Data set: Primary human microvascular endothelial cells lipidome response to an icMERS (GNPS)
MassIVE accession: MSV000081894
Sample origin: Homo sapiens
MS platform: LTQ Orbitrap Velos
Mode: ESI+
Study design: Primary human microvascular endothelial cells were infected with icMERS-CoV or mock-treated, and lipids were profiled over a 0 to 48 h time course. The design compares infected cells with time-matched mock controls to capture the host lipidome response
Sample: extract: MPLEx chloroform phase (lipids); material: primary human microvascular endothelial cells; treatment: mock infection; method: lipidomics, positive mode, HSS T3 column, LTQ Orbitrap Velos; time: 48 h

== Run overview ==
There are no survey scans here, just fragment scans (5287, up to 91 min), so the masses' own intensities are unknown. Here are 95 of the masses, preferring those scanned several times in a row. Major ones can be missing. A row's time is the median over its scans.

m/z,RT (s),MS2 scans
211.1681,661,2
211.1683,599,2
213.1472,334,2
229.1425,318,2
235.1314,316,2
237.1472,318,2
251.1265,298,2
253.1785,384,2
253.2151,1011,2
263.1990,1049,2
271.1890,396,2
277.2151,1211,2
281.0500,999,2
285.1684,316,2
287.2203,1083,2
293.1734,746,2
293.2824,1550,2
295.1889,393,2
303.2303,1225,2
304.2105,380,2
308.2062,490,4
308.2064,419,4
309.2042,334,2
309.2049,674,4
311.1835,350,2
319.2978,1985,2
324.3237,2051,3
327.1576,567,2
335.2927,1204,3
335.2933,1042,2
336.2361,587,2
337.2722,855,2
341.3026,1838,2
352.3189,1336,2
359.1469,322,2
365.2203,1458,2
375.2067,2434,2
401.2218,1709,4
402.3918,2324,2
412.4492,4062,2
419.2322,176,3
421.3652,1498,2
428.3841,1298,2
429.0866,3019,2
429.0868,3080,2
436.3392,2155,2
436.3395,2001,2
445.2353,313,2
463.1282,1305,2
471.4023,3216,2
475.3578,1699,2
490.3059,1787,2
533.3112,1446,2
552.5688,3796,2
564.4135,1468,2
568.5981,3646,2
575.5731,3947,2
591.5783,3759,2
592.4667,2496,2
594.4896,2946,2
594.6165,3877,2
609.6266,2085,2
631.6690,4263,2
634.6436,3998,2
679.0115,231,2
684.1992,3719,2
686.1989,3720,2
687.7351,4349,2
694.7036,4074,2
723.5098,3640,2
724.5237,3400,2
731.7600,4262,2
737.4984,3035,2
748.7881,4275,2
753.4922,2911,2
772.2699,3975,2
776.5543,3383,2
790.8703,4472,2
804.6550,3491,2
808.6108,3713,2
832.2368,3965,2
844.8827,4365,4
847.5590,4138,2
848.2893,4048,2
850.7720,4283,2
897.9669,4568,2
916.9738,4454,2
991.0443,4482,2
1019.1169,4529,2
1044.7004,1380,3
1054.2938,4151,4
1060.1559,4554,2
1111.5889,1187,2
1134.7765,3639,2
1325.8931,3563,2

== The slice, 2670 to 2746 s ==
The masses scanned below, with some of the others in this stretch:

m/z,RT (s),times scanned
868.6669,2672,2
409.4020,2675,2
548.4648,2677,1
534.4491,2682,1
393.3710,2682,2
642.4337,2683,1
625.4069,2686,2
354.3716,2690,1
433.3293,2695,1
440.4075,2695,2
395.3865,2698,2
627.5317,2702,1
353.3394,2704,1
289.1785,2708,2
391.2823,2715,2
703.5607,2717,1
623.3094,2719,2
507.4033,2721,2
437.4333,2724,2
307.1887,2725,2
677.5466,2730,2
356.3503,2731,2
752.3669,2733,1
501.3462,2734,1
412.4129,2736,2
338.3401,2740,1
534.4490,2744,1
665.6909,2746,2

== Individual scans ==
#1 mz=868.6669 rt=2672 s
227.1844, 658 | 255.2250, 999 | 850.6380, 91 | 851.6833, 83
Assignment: Composition C46H94NO13+; not identified further. This scan alone may not settle the call. Some main peaks are unassigned, so the spectrum may be mixed.

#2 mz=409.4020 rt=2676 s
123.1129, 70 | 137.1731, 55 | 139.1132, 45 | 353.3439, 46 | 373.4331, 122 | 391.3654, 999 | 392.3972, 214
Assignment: Composition C27H53O2+; not identified further. This scan alone may not settle the call. Some main peaks are unassigned, so the spectrum may be mixed.

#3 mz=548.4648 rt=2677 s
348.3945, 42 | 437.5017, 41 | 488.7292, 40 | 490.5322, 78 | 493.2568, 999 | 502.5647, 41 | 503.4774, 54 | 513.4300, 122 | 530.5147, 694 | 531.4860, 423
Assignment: Tentative composition C34H62NO4+. This scan alone may not settle the call. Some main peaks are unassigned, so the spectrum may be mixed.

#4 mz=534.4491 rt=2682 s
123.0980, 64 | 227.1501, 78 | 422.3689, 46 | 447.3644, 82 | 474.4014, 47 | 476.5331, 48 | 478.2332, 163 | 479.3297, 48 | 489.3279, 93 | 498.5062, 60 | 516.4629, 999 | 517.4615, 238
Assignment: Tentative composition C33H60NO4+. This scan alone may not settle the call.

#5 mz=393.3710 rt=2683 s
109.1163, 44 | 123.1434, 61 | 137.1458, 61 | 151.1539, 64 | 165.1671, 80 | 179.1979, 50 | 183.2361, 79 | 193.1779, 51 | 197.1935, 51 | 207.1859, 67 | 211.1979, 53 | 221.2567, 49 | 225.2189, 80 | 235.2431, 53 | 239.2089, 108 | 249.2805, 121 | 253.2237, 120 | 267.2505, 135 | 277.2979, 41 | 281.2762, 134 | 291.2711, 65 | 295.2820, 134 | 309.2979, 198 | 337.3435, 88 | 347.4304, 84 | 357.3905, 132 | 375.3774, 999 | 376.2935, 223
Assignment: Composition C26H49O2+; not identified further. This scan alone may not settle the call. Some main peaks are unassigned, so the spectrum may be mixed.

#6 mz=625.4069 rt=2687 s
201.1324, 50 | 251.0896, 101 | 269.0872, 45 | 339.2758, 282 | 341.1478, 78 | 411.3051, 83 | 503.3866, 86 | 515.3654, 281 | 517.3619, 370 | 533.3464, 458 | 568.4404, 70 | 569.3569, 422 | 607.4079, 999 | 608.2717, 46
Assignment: Composition C38H57O7+; not identified further. This ion alone may not settle the call. Some main peaks are unassigned, so the spectrum may be mixed.

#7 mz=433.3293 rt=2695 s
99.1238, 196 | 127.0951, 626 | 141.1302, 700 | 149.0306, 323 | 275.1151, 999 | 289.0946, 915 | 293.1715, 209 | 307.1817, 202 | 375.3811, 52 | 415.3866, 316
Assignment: Composition C27H45O4+; not identified further. This scan alone may not settle the call. Some main peaks are unassigned, so the spectrum may be mixed.

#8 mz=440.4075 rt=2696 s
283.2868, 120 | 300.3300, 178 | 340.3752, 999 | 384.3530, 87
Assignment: Composition C27H54NO3+; not identified further. This scan alone may not settle the call.

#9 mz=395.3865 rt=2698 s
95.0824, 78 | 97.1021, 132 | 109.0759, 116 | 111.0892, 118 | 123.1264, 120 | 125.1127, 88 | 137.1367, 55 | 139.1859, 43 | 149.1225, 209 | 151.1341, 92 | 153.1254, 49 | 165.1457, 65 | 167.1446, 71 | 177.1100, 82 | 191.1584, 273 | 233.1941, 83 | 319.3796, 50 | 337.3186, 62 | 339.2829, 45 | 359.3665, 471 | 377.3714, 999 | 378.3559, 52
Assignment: Tentative composition C26H51O2+.

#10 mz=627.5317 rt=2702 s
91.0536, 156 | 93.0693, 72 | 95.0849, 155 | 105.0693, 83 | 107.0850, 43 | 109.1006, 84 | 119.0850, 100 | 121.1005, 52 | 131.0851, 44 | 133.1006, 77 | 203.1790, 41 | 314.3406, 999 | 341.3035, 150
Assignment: Tentative composition C41H71O4+. Some main peaks are unassigned, so the spectrum may be mixed.

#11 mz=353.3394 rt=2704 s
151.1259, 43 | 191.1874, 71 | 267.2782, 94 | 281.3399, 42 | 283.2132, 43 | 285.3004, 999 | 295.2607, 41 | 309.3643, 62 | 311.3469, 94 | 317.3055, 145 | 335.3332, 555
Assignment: Composition C23H45O2+; not identified further. This scan alone may not settle the call.

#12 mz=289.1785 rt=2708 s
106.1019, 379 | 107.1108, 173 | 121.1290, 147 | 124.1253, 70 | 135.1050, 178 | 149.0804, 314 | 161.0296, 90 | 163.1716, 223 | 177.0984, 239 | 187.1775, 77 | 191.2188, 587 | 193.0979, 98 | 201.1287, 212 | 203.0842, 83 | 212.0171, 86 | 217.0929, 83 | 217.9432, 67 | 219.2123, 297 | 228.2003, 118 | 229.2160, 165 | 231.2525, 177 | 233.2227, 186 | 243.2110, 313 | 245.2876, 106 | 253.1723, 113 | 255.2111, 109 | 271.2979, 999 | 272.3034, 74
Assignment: Tentative composition C18H25O3+. This scan alone may not settle the call. Some main peaks are unassigned, so the spectrum may be mixed.

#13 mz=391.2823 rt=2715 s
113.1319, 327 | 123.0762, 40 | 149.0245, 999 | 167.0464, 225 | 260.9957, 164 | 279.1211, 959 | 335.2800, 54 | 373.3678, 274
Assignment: Tentative composition C24H39O4+.

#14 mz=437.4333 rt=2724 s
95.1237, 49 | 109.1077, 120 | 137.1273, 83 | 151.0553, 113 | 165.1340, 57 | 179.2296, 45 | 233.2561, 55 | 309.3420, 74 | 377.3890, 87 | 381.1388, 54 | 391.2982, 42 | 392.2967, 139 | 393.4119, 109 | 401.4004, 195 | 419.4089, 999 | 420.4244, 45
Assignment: Composition C29H57O2+; not identified further. This scan alone may not settle the call. Some main peaks are unassigned, so the spectrum may be mixed.

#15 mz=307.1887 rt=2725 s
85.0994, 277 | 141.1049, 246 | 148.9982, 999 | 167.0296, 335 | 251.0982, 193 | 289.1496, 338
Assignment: Composition C18H27O4+; not identified further. This scan alone may not settle the call. Some main peaks are unassigned, so the spectrum may be mixed.

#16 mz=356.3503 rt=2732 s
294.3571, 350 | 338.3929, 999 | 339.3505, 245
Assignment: Composition C22H46NO2+; not identified further. This scan alone may not settle the call. Some main peaks are unassigned, so the spectrum may be mixed.

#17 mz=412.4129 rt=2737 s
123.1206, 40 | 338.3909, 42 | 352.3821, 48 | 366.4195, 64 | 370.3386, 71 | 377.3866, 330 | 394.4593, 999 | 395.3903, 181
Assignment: Tentative composition C26H54NO2+. Some main peaks are unassigned, so the spectrum may be mixed.

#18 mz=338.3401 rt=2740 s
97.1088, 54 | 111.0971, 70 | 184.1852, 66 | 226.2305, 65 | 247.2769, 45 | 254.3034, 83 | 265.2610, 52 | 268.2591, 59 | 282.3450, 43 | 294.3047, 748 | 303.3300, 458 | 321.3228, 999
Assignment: Tentative composition C22H44NO+. This ion alone may not settle the call.

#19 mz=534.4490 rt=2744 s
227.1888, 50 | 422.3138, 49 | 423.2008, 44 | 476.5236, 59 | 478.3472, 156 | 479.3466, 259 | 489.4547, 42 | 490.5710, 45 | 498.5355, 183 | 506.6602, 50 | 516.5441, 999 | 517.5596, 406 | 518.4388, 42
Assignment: Tentative composition C33H60NO4+. This scan alone may not settle the call. Some main peaks are unassigned, so the spectrum may be mixed.

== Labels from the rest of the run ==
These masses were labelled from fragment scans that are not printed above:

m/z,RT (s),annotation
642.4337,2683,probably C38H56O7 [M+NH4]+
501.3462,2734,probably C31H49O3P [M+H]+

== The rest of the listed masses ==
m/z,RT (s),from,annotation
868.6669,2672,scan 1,probably C46H94NO13+ (the spectrum may be mixed)
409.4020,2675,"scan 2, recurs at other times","probably C27H53O2+ (the spectrum may be mixed) (perhaps background, or a peak's tail)"
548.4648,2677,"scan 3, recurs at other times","tentatively C34H62NO4+ (the spectrum may be mixed) (perhaps background, or a peak's tail)"
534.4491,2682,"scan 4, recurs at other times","tentatively C33H60NO4+ (perhaps background, or a peak's tail)"
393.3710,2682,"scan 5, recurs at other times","probably C26H49O2+ (the spectrum may be mixed) (perhaps background, or a peak's tail)"
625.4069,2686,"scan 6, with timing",probably [M+H]+ of the molecule that gives 642.4337 (C38H56O7)
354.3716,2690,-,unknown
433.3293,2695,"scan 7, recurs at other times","probably C27H45O4+ (the spectrum may be mixed) (perhaps background, or a peak's tail)"
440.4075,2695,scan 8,probably C27H54NO3+
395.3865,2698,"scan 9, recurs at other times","tentatively C26H51O2+ (perhaps background, or a peak's tail)"
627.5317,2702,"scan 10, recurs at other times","tentatively C41H71O4+ (the spectrum may be mixed) (perhaps background, or a peak's tail)"
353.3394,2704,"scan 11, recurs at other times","probably C23H45O2+ (perhaps background, or a peak's tail)"
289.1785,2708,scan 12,tentatively C18H25O3+ (the spectrum may be mixed)
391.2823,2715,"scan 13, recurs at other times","tentatively C24H39O4+ (perhaps background, or a peak's tail)"
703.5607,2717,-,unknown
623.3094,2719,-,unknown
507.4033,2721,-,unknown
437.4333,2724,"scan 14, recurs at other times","probably C29H57O2+ (the spectrum may be mixed) (perhaps background, or a peak's tail)"
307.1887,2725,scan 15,probably C18H27O4+ (the spectrum may be mixed)
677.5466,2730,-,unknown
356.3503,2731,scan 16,probably C22H46NO2+ (the spectrum may be mixed)
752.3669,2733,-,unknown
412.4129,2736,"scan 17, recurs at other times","tentatively C26H54NO2+ (the spectrum may be mixed) (perhaps background, or a peak's tail)"
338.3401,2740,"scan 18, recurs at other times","tentatively C22H44NO+ (perhaps background, or a peak's tail)"
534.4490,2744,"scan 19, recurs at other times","tentatively C33H60NO4+ (the spectrum may be mixed) (perhaps background, or a peak's tail)"
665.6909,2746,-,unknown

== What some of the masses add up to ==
- At 2683 s, 2 masses probably come from one molecule, C38H56O7: 642.4337 [M+NH4]+ and 625.4069 [M+H]+.